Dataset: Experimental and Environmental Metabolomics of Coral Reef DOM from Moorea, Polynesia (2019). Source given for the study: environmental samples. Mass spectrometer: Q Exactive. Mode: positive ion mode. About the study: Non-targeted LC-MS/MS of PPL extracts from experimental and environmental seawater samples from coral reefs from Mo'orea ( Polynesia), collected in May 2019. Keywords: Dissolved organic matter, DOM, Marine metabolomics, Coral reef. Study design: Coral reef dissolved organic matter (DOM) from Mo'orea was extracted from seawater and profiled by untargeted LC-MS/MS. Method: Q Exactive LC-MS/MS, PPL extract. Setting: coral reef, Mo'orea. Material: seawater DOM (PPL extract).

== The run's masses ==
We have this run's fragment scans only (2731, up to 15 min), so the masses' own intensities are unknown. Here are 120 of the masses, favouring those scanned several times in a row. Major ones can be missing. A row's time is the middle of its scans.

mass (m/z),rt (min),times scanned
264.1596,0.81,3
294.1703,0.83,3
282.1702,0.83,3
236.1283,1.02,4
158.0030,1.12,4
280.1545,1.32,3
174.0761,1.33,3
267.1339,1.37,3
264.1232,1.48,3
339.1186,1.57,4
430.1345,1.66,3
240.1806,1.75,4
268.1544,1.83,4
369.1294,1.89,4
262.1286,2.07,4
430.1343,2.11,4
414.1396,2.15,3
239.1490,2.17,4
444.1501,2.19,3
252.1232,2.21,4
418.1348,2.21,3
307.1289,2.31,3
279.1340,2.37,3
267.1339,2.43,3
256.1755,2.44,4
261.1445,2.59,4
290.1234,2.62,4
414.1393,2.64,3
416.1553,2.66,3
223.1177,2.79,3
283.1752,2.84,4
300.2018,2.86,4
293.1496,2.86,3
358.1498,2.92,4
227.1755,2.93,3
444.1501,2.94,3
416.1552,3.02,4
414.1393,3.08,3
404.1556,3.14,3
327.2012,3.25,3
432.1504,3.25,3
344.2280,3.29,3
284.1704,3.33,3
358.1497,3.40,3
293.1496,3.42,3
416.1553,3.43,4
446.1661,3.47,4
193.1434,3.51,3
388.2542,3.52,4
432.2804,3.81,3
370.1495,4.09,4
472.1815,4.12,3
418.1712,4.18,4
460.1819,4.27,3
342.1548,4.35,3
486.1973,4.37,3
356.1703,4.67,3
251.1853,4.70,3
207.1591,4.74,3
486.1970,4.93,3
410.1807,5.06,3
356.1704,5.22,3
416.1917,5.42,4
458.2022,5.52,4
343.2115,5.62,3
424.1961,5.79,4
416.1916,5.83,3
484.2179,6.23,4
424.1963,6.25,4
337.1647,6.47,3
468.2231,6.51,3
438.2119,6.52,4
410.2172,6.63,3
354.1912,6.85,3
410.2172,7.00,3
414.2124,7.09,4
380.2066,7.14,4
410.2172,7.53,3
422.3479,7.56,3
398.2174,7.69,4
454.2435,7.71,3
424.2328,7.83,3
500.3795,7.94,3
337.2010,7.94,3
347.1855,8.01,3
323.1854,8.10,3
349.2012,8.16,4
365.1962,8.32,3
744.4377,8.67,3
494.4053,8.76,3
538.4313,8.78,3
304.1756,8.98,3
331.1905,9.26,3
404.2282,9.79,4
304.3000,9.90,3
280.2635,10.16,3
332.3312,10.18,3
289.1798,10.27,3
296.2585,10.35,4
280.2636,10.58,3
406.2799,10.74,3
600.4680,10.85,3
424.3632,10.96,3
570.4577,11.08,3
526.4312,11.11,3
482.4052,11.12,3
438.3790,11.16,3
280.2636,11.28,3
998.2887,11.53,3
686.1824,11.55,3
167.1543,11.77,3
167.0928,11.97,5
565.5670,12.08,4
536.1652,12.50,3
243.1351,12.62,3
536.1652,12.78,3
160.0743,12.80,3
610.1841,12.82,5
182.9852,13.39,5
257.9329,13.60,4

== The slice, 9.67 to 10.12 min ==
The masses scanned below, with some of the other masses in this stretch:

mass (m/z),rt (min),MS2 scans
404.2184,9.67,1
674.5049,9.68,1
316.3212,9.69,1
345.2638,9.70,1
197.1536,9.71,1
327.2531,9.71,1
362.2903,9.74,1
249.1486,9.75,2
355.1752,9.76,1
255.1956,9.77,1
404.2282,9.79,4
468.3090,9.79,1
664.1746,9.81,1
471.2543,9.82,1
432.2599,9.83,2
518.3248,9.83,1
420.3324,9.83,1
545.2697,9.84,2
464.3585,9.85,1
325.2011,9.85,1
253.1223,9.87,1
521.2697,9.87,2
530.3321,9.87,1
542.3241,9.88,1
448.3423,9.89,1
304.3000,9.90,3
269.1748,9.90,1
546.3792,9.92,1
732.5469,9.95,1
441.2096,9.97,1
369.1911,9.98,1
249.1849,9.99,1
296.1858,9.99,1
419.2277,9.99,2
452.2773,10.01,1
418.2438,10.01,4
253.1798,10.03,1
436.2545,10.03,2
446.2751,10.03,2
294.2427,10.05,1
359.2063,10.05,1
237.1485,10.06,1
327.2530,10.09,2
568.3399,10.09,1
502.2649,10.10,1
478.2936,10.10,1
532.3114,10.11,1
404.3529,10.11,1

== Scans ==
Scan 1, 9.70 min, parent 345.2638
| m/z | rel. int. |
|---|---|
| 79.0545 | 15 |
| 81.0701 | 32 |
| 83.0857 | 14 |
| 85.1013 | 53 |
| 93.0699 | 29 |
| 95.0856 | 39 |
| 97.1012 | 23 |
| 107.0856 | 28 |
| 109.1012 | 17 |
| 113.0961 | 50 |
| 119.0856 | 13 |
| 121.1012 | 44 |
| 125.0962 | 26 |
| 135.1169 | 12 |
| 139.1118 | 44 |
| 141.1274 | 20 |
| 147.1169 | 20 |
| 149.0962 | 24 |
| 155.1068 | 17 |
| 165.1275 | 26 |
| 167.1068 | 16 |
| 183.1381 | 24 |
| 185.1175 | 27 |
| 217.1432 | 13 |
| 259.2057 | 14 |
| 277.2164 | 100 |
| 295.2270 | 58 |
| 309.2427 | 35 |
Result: Tentatively the lipid FA 18:1;O3 methyl ester (C19H36O5, [M+H]+). (p = 0.54).
Assigned peaks:
  79.0545 C6H7+
  81.0701 C6H9+
  83.0857 C6H11+
  85.1013 C6H13+
  93.0699 C7H9+
  95.0856 C7H11+
  97.1012 C7H13+
  107.0856 C8H11+
  109.1012 C8H13+
  113.0961 C7H13O+
  119.0856 C9H11+
  121.1012 C9H13+
  125.0962 C8H13O+
  135.1169 C10H15+
  139.1118 C9H15O+
  141.1274 C9H17O+
  147.1169 C11H15+
  149.0962 C10H13O+
  155.1068 C9H15O2+
  165.1275 C11H17O+
  167.1068 C10H15O2+
  183.1381 C11H19O2+
  185.1175 C10H17O3+
  217.1432 C11H21O4+
  259.2057 C18H27O+
  277.2164 C18H29O2+
  295.2270 C18H31O3+
  309.2427 C19H33O3+

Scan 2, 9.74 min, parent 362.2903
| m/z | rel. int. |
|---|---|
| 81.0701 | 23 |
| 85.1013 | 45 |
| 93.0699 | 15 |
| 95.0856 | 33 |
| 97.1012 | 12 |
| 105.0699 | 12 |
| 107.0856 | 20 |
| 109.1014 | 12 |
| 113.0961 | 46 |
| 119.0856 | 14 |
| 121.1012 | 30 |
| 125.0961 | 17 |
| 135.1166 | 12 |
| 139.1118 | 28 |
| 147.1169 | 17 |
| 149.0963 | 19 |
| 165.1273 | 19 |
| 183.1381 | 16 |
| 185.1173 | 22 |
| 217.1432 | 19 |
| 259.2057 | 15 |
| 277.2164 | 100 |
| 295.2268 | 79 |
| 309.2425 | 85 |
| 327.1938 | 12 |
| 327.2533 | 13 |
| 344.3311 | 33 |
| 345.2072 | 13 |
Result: Comes out with scan 1, and the two masses fit one molecule, C19H36O5, as [M+H]+ there and [M+NH4]+ here. Tentatively the lipid FA 18:1;O3 methyl ester (C19H36O5, [M+NH4]+). (p = 0.56).
Assigned peaks:
  81.0701 C6H9+
  85.1013 C6H13+
  93.0699 C7H9+
  95.0856 C7H11+
  97.1012 C7H13+
  105.0699 C8H9+
  107.0856 C8H11+
  109.1014 C8H13+
  113.0961 C7H13O+
  119.0856 C9H11+
  121.1012 C9H13+
  125.0961 C8H13O+
  135.1166 C10H15+
  139.1118 C9H15O+
  147.1169 C11H15+
  149.0963 C10H13O+
  165.1273 C11H17O+
  183.1381 C11H19O2+
  185.1173 C10H17O3+
  217.1432 C11H21O4+
  259.2057 C18H27O+
  277.2164 C18H29O2+
  295.2268 C18H31O3+
  309.2425 C19H33O3+
  327.2533 C19H35O4+

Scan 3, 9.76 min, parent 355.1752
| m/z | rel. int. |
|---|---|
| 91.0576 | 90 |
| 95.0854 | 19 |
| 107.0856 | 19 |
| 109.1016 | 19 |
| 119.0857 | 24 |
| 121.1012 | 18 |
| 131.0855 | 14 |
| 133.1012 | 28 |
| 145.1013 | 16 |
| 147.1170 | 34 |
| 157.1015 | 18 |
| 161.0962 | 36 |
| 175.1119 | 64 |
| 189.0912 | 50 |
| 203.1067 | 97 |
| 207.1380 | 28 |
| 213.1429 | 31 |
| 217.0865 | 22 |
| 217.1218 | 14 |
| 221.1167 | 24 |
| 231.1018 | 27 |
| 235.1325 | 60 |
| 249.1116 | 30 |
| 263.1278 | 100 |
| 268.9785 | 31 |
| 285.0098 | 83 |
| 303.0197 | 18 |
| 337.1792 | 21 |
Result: Likely formula C18H26O7 ([M+H]+, ion C18H27O7+). (p = 0.91).
Assigned peaks:
  95.0854 C7H11+
  107.0856 C8H11+
  109.1016 C8H13+
  119.0857 C9H11+
  121.1012 C9H13+
  131.0855 C10H11+
  133.1012 C10H13+
  145.1013 C11H13+
  147.1170 C11H15+
  157.1015 C12H13+
  161.0962 C11H13O+
  175.1119 C12H15O+
  189.0912 C12H13O2+
  203.1067 C13H15O2+
  207.1380 C13H19O2+
  217.1218 C14H17O2+
  221.1167 C13H17O3+
  235.1325 C14H19O3+
  249.1116 C14H17O4+
  263.1278 C15H19O4+

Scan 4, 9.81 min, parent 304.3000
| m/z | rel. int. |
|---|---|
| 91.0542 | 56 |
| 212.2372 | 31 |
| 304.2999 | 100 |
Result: [M]+ of C21H38N: Benzododecinium, CCCCCCCCCCCC[N+](C)(C)Cc1ccccc1, or an isomer much like it. (p = 0.97). Class: Benzene and substituted derivatives.
Assigned peaks:
  91.0542 C7H7+
  212.2372 C14H30N+
  304.2999 C21H38N+ (precursor)

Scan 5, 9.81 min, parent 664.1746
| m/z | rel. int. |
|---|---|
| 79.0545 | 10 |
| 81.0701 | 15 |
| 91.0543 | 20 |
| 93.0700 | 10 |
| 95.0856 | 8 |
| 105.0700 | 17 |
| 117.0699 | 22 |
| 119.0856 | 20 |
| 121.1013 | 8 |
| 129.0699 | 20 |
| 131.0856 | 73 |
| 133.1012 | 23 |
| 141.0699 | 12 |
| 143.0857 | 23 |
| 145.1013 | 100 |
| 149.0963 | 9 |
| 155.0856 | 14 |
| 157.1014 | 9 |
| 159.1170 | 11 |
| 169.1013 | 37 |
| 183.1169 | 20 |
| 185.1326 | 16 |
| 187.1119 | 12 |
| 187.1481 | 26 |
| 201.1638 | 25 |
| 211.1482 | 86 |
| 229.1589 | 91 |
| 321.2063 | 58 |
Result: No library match. No confident formula. Fragments with one fitting formula: 169.1013 C13H13+, 159.1170 C12H15+, 157.1014 C12H13+, 155.0856 C12H11+, 149.0963 C10H13O+, 145.1013 C11H13+, 143.0857 C11H11+, 141.0699 C11H9+, 133.1012 C10H13+, 131.0856 C10H11+, 129.0699 C10H9+, 121.1013 C9H13+, 119.0856 C9H11+, 117.0699 C9H9+, 105.0700 C8H9+, 95.0856 C7H11+, 93.0700 C7H9+, 91.0543 C7H7+, 81.0701 C6H9+, 79.0545 C6H7+. Possible markers: 91.0543 (benzyl or tropylium).

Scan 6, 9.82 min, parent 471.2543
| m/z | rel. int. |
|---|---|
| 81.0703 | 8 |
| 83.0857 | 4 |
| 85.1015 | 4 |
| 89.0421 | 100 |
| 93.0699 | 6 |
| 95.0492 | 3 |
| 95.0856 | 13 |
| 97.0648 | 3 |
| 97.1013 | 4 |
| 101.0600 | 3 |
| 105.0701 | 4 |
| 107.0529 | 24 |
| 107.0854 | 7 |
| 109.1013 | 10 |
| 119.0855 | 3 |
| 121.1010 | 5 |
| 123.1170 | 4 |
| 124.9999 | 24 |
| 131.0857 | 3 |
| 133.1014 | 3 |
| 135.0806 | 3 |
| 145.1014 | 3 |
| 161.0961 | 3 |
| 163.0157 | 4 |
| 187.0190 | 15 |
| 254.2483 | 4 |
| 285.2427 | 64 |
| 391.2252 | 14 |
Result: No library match. No confident formula. Fragments with one fitting formula: 109.1013 C8H13+, 107.0854 C8H11+, 95.0856 C7H11+, 93.0699 C7H9+, 81.0703 C6H9+.

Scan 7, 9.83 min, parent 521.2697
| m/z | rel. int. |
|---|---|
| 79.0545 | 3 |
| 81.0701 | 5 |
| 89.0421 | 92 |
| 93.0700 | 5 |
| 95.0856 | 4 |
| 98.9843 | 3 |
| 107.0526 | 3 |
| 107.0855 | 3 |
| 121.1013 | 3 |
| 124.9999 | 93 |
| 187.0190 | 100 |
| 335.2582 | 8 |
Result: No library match. Ranked ion formulas (unconfirmed): C25H46O7PS+, score 0.08.

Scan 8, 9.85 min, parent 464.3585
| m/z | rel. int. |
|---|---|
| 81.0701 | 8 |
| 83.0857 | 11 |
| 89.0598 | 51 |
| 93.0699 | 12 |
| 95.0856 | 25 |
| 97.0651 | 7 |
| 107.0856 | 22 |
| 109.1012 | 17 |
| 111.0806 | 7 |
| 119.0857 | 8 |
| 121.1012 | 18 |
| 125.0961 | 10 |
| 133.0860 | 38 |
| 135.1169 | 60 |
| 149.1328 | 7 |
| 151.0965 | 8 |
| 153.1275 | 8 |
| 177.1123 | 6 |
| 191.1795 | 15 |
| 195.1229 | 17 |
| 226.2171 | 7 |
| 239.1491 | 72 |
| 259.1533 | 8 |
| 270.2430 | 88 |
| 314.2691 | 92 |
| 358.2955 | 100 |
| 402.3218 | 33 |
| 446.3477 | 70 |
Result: Ion formula probably C24H50NO7+. This scan alone may not settle the call. (p = 0.89).
Assigned peaks:
  81.0701 C6H9+
  83.0857 C6H11+
  93.0699 C7H9+
  95.0856 C7H11+
  97.0651 C6H9O+
  107.0856 C8H11+
  109.1012 C8H13+
  111.0806 C7H11O+
  119.0857 C9H11+
  121.1012 C9H13+
  125.0961 C8H13O+
  135.1169 C10H15+
  149.1328 C11H17+
  151.0965 C6H15O4+
  153.1275 C10H17O+
  191.1795 C14H23+
  195.1229 C8H19O5+
  226.2171 C14H28NO+
  239.1491 C10H23O6+
  270.2430 C16H32NO2+
  314.2691 C18H36NO3+
  358.2955 C20H40NO4+
  402.3218 C22H44NO5+
  446.3477 C24H48NO6+

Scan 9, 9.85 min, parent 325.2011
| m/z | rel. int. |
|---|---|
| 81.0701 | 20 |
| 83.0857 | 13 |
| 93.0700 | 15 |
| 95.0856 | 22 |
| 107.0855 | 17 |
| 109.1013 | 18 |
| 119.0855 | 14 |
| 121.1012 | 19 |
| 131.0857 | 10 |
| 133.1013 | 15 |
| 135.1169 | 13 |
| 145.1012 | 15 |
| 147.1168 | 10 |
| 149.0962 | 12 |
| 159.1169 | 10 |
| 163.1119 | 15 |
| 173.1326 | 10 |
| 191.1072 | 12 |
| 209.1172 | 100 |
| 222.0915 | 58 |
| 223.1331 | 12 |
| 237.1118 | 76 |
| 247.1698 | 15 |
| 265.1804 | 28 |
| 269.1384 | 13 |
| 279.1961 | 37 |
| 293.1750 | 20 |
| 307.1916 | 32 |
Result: Likely formula C18H28O5 ([M+H]+, ion C18H29O5+). (p = 0.71).
Assigned peaks:
  81.0701 C6H9+
  83.0857 C6H11+
  93.0700 C7H9+
  95.0856 C7H11+
  107.0855 C8H11+
  109.1013 C8H13+
  119.0855 C9H11+
  121.1012 C9H13+
  131.0857 C10H11+
  133.1013 C10H13+
  135.1169 C10H15+
  145.1012 C11H13+
  147.1168 C11H15+
  149.0962 C10H13O+
  159.1169 C12H15+
  163.1119 C11H15O+
  173.1326 C13H17+
  191.1072 C12H15O2+
  209.1172 C12H17O3+
  223.1331 C13H19O3+
  237.1118 C13H17O4+
  247.1698 C16H23O2+
  265.1804 C16H25O3+
  269.1384 C14H21O5+
  279.1961 C17H27O3+
  293.1750 C17H25O4+
  307.1916 C18H27O4+

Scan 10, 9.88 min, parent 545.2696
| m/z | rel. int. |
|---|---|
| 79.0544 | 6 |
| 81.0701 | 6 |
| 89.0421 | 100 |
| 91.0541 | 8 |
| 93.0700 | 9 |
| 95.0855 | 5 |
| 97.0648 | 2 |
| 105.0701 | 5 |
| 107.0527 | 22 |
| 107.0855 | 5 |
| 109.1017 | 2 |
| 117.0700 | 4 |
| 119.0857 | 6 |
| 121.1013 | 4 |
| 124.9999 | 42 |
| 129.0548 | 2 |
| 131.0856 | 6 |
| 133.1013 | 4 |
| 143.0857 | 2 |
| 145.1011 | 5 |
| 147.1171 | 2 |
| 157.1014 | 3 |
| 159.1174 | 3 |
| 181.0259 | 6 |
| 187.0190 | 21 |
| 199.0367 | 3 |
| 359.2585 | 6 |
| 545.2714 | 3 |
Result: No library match. Ranked ion formulas (unconfirmed): C27H46O7PS+, score 0.18. Fragments with one fitting formula: 145.1011 C11H13+, 131.0856 C10H11+, 119.0857 C9H11+, 107.0855 C8H11+, 105.0701 C8H9+, 95.0855 C7H11+, 93.0700 C7H9+, 91.0541 C7H7+, 81.0701 C6H9+, 79.0544 C6H7+.

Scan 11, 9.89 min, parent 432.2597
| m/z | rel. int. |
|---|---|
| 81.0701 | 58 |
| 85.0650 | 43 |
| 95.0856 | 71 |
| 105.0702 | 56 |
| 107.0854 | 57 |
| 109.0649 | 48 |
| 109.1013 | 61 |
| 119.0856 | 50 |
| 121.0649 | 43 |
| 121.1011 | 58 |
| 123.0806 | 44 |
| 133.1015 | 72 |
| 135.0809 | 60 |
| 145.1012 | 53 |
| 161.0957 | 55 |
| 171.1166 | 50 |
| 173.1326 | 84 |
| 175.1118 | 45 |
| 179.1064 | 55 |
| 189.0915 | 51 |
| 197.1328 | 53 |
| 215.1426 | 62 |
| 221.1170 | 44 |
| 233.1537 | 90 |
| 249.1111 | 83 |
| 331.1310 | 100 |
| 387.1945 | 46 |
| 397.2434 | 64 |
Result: Likely formula C21H34O8 ([M+NH4]+, ion C21H38NO8+). This scan alone may not settle the call. (p = 0.92).
Assigned peaks:
  81.0701 C6H9+
  85.0650 C5H9O+
  95.0856 C7H11+
  105.0702 C8H9+
  107.0854 C8H11+
  109.0649 C7H9O+
  109.1013 C8H13+
  119.0856 C9H11+
  121.0649 C8H9O+
  121.1011 C9H13+
  123.0806 C8H11O+
  133.1015 C10H13+
  135.0809 C9H11O+
  145.1012 C11H13+
  161.0957 C11H13O+
  171.1166 C13H15+
  173.1326 C13H17+
  175.1118 C12H15O+
  179.1064 C11H15O2+
  189.0915 C12H13O2+
  197.1328 C15H17+
  215.1426 C15H19O+
  221.1170 C13H17O3+
  233.1537 C15H21O2+

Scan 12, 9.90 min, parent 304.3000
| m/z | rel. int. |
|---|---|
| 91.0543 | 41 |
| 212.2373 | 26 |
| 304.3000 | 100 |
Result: [M]+ of C21H38N: Benzododecinium, CCCCCCCCCCCC[N+](C)(C)Cc1ccccc1, or an isomer much like it. (p = 0.97).
Assigned peaks:
  91.0543 C7H7+
  212.2373 C14H30N+
  304.3000 C21H38N+ (precursor)

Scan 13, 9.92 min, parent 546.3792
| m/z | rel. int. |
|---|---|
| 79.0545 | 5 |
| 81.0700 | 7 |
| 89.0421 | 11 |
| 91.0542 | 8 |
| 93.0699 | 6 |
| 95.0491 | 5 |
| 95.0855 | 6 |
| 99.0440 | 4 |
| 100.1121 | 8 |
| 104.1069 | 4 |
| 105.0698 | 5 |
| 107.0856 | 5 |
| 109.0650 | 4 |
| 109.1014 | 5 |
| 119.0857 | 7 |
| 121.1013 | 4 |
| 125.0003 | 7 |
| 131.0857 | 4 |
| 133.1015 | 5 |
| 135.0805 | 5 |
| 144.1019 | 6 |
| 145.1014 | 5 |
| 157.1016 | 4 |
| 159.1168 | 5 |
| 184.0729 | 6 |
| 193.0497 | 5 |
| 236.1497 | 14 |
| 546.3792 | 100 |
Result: Fragments are those of a lyso-DGTS or lyso-DGTA betaine lipid. Mass fits LDGTS 22:6, C32H51NO6, as [M+H]+. Double-bond position and branching are not determined.
Assigned peaks:
  79.0545 C6H7+
  81.0700 C6H9+
  91.0542 C7H7+
  93.0699 C7H9+
  95.0491 C6H7O+
  95.0855 C7H11+
  99.0440 C5H7O2+
  100.1121 C6H14N+
  105.0698 C8H9+
  107.0856 C8H11+
  109.0650 C7H9O+
  109.1014 C8H13+
  119.0857 C9H11+
  121.1013 C9H13+
  131.0857 C10H11+
  133.1015 C10H13+
  135.0805 C9H11O+
  144.1019 C7H14NO2+
  145.1014 C11H13+
  157.1016 C12H13+
  159.1168 C12H15+
  193.0497 C10H9O4+
  236.1497 C10H22NO5+
  546.3792 C32H52NO6+ (precursor)

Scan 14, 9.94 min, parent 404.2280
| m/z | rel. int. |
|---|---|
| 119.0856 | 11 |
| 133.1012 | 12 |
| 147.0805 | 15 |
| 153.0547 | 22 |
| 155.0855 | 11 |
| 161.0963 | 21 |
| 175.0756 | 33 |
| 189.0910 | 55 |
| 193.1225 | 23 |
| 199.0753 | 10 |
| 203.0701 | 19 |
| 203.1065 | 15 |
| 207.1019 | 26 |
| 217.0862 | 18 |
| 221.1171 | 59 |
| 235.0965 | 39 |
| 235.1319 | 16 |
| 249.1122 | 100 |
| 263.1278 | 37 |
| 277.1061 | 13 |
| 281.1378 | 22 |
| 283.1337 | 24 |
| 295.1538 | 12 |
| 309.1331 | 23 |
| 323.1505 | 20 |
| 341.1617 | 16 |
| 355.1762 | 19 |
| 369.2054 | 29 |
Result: Likely formula C19H30O8 ([M+NH4]+, ion C19H34NO8+). (p = 0.94).
Assigned peaks:
  119.0856 C9H11+
  133.1012 C10H13+
  147.0805 C10H11O+
  153.0547 C8H9O3+
  155.0855 C12H11+
  161.0963 C11H13O+
  175.0756 C11H11O2+
  189.0910 C12H13O2+
  193.1225 C12H17O2+
  199.0753 C13H11O2+
  203.0701 C12H11O3+
  203.1065 C13H15O2+
  207.1019 C12H15O3+
  217.0862 C13H13O3+
  221.1171 C13H17O3+
  295.1538 C16H23O5+
  309.1331 C16H21O6+
  355.1762 C18H27O7+

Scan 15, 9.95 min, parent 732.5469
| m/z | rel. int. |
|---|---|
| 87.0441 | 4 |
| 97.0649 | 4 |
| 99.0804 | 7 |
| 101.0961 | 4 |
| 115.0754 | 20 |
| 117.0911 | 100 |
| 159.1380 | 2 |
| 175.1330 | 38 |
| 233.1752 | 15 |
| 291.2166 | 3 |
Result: Likely PPG (12), CC(O)COC(C)COC(C)COC(C)COC(C)COC(C)COC(C)COC(C)COC(C)COC(C)COC(C)COC(C)CO (C36H74O13, [M+NH4]+). (p = 0.89). Class: Organooxygen compounds.
Assigned peaks:
  97.0649 C6H9O+
  99.0804 C6H11O+
  115.0754 C6H11O2+
  117.0911 C6H13O2+
  175.1330 C9H19O3+
  233.1752 C12H25O4+
Chance of each structure for C36H74O13 [M+NH4]+:
  PPG (12), CC(O)COC(C)COC(C)COC(C)COC(C)COC(C)COC(C)COC(C)COC(C)COC(C)COC(C)COC(C)CO: 89%
  other: 11%

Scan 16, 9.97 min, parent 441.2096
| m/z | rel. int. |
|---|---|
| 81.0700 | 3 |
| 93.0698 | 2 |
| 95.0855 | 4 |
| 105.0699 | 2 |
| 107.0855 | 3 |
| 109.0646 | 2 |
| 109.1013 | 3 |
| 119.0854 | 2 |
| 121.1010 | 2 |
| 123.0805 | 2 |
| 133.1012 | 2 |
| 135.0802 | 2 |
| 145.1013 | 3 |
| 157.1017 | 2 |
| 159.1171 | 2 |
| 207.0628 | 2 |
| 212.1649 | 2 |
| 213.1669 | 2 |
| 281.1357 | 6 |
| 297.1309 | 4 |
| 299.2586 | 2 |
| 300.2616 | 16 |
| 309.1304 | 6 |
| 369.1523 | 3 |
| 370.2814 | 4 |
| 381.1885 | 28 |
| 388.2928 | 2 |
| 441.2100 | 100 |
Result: Likely formula C20H34O9 ([M+Na]+, ion C20H34NaO9+). (p = 0.87).
Assigned peaks:
  81.0700 C6H9+
  93.0698 C7H9+
  95.0855 C7H11+
  105.0699 C8H9+
  107.0855 C8H11+
  109.0646 C7H9O+
  109.1013 C8H13+
  119.0854 C9H11+
  121.1010 C9H13+
  123.0805 C8H11O+
  133.1012 C10H13+
  135.0802 C9H11O+
  145.1013 C11H13+
  157.1017 C12H13+
  159.1171 C12H15+
  207.0628 C9H12NaO4+
  281.1357 C13H22NaO5+
  297.1309 C13H22NaO6+
  309.1304 C14H22NaO6+
  369.1523 C16H26NaO8+
  381.1885 C18H30NaO7+
  441.2100 C20H34NaO9+ (precursor)

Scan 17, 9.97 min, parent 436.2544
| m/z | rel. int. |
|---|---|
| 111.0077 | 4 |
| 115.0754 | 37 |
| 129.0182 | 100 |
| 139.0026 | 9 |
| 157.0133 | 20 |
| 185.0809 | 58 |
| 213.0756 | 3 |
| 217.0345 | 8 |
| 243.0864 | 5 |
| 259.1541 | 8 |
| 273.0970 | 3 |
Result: Appears at about the same time as scan 16, and the two masses fit one molecule, C20H34O9, as [M+Na]+ there and [M+NH4]+ here. Tentatively CCCCOC(=O)COC(=O)CC(O)(CC(=O)OCCCC)C(=O)OCCCC or a related isomer (C20H34O9, [M+NH4]+). (p = 0.52).
Assigned peaks:
  115.0754 C6H11O2+
  129.0182 C5H5O4+
  157.0133 C6H5O5+
  185.0809 C9H13O4+
  217.0345 C8H9O7+
  259.1541 C13H23O5+

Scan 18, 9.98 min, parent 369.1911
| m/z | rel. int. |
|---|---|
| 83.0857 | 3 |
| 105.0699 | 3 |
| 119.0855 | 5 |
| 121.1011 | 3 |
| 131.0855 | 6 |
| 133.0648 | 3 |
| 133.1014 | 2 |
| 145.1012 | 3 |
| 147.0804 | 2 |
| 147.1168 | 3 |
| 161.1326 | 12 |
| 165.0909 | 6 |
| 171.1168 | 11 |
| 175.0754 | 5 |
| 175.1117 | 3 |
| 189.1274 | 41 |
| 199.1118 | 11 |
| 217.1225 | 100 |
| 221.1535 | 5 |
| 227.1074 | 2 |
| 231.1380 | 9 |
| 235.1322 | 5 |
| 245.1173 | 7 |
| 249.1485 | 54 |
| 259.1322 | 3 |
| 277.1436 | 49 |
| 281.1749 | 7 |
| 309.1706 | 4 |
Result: The ion is C19H29O7+. (p = 1.00).
Assigned peaks:
  119.0855 C9H11+
  131.0855 C10H11+
  161.1326 C12H17+
  165.0909 C10H13O2+
  171.1168 C13H15+
  175.0754 C11H11O2+
  189.1274 C13H17O+
  199.1118 C14H15O+
  217.1225 C14H17O2+
  221.1535 C14H21O2+
  231.1380 C15H19O2+
  235.1322 C14H19O3+
  249.1485 C15H21O3+
  277.1436 C16H21O4+
  281.1749 C16H25O4+
  309.1706 C17H25O5+

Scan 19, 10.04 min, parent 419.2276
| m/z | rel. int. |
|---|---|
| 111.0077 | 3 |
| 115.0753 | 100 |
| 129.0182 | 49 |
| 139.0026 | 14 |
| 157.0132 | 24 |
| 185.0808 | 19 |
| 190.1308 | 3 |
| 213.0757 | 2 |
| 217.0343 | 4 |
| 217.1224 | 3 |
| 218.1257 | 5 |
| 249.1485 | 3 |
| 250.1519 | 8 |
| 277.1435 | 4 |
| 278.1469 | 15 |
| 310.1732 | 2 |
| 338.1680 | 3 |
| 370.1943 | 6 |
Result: Comes out with scan 17, and together they fit one molecule, C20H34O9, as [M+NH4]+ there and [M+H]+ here. Tentatively CCCCOC(=O)COC(=O)CC(O)(CC(=O)OCCCC)C(=O)OCCCC or a related isomer (C20H34O9, [M+H]+). (p = 0.51).
Assigned peaks:
  115.0753 C6H11O2+
  129.0182 C5H5O4+
  157.0132 C6H5O5+
  185.0808 C9H13O4+

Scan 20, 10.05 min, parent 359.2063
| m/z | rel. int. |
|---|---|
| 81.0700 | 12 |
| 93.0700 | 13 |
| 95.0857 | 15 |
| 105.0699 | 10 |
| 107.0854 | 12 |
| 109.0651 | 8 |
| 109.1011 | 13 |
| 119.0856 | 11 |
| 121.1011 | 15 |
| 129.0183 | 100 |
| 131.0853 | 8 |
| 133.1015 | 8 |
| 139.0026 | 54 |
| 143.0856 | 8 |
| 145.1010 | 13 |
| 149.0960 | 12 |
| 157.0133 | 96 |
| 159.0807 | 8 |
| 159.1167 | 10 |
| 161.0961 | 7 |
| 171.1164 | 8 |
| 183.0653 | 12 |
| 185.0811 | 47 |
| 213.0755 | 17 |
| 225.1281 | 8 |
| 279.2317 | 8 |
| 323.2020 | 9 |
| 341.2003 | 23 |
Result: Likely formula C18H30O7 ([M+H]+, ion C18H31O7+). (p = 0.90).
Assigned peaks:
  81.0700 C6H9+
  93.0700 C7H9+
  95.0857 C7H11+
  105.0699 C8H9+
  107.0854 C8H11+
  109.0651 C7H9O+
  109.1011 C8H13+
  119.0856 C9H11+
  121.1011 C9H13+
  129.0183 C5H5O4+
  131.0853 C10H11+
  133.1015 C10H13+
  143.0856 C11H11+
  145.1010 C11H13+
  149.0960 C10H13O+
  157.0133 C6H5O5+
  159.0807 C11H11O+
  159.1167 C12H15+
  161.0961 C11H13O+
  171.1164 C13H15+
  183.0653 C9H11O4+
  185.0811 C9H13O4+
  213.0755 C10H13O5+
  225.1281 C16H17O+

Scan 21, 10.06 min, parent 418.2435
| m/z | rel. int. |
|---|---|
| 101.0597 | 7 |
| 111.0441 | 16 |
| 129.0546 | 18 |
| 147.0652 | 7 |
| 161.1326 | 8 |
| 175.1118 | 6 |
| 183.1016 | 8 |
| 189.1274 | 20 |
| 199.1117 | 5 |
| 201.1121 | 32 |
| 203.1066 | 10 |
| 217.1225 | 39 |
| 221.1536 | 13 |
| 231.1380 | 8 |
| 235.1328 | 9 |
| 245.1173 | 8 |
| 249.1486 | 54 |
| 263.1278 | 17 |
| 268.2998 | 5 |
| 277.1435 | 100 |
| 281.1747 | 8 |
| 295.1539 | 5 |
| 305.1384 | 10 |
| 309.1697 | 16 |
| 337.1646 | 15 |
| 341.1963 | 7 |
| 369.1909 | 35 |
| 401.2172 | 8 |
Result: Likely formula C20H32O8 ([M+NH4]+, ion C20H36NO8+). (p = 0.95).
Assigned peaks:
  101.0597 C5H9O2+
  111.0441 C6H7O2+
  129.0546 C6H9O3+
  147.0652 C6H11O4+
  161.1326 C12H17+
  175.1118 C12H15O+
  183.1016 C10H15O3+
  189.1274 C13H17O+
  199.1117 C14H15O+
  201.1121 C10H17O4+
  203.1066 C13H15O2+
  217.1225 C14H17O2+
  221.1536 C14H21O2+
  281.1747 C16H25O4+
  305.1384 C17H21O5+
  309.1697 C17H25O5+
  337.1646 C18H25O6+
  341.1963 C18H29O6+
  369.1909 C19H29O7+
  401.2172 C20H33O8+

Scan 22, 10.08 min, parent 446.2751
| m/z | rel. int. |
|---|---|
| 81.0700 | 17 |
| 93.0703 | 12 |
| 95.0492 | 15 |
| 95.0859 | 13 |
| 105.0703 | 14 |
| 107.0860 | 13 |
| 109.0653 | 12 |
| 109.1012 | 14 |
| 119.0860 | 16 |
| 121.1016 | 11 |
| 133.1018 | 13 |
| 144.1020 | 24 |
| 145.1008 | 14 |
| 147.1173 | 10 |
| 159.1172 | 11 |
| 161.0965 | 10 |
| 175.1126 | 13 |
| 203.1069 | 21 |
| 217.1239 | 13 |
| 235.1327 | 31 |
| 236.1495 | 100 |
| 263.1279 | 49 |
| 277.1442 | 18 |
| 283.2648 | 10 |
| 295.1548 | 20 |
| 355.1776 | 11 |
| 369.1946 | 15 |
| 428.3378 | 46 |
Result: Ion formula probably C22H40NO8+. This scan alone may not settle the call. (p = 0.89).
Assigned peaks:
  81.0700 C6H9+
  93.0703 C7H9+
  95.0492 C6H7O+
  95.0859 C7H11+
  105.0703 C8H9+
  107.0860 C8H11+
  109.0653 C7H9O+
  109.1012 C8H13+
  119.0860 C9H11+
  121.1016 C9H13+
  133.1018 C10H13+
  145.1008 C11H13+
  147.1173 C11H15+
  159.1172 C12H15+
  161.0965 C11H13O+
  175.1126 C12H15O+
  203.1069 C13H15O2+
  235.1327 C14H19O3+
  236.1495 C10H22NO5+

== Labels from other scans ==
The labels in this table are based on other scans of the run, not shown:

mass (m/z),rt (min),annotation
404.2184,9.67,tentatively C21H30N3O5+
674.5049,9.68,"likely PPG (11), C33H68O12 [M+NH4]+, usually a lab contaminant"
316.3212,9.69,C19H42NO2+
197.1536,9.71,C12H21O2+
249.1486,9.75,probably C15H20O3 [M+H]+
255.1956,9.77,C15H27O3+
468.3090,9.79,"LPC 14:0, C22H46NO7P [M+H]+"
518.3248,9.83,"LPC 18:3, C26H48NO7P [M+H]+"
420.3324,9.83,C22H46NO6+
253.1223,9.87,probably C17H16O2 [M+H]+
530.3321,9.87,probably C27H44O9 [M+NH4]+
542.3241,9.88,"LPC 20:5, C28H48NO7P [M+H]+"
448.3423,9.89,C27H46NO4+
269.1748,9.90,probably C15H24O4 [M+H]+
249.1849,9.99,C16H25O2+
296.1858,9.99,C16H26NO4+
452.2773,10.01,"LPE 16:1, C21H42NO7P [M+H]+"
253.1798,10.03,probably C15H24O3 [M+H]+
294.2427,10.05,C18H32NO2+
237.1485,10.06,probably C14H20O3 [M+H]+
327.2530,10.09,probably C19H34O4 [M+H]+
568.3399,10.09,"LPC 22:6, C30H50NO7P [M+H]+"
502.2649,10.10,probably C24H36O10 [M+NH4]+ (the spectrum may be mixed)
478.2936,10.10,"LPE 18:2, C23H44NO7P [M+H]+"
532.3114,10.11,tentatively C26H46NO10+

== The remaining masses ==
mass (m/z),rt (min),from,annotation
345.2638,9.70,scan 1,"tentatively FA 18:1;O3 methyl ester, C19H36O5 [M+H]+"
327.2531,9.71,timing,probably [M+H-H2O]+ of the molecule that gives 345.2638 (tentatively FA 18:1;O3 methyl ester)
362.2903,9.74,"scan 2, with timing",probably [M+NH4]+ of the molecule that gives 345.2638 (tentatively FA 18:1;O3 methyl ester)
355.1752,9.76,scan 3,probably C18H26O7 [M+H]+
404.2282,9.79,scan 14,probably C19H30O8 [M+NH4]+
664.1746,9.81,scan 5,unlabelled
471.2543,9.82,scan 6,unlabelled
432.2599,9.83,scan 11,probably C21H34O8 [M+NH4]+
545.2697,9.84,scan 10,unlabelled
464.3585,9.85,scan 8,tentatively C24H50NO7+
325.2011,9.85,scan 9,probably C18H28O5 [M+H]+
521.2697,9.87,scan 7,unlabelled
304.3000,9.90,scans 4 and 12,"Benzododecinium or an isomer, C21H38N [M]+, usually a lab contaminant"
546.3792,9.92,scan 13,"LDGTS 22:6, C32H51NO6 [M+H]+"
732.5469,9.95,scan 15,"likely PPG (12), C36H74O13 [M+NH4]+, usually a lab contaminant"
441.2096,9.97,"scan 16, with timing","probably [M+Na]+ of the molecule that gives 419.2277 (C20H34O9), usually a lab contaminant"
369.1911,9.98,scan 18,C19H29O7+
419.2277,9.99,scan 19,"tentatively CCCCOC(=O)COC(=O)CC(O)(CC(=O)OCCCC)C(=O)OCCCC or an isomer, C20H34O9 [M+H]+, usually a lab contaminant"
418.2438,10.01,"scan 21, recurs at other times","probably C20H32O8 [M+NH4]+ (perhaps background, or a peak's tail)"
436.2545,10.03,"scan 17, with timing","probably [M+NH4]+ of the molecule that gives 419.2277 (C20H34O9), usually a lab contaminant"
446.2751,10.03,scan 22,tentatively C22H40NO8+
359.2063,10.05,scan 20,probably C18H30O7 [M+H]+
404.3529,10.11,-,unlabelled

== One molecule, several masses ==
- At 9.70 min, 3 masses probably come from one molecule, tentatively FA 18:1;O3 methyl ester (C19H36O5): 345.2638 [M+H]+, 362.2903 [M+NH4]+ and 327.2531 [M+H-H2O]+.
- At 9.99 min, 3 masses probably come from one molecule, tentatively CCCCOC(=O)COC(=O)CC(O)(CC(=O)OCCCC)C(=O)OCCCC or an isomer (C20H34O9), usually a lab contaminant: 419.2277 [M+H]+, 441.2096 [M+Na]+ and 436.2545 [M+NH4]+.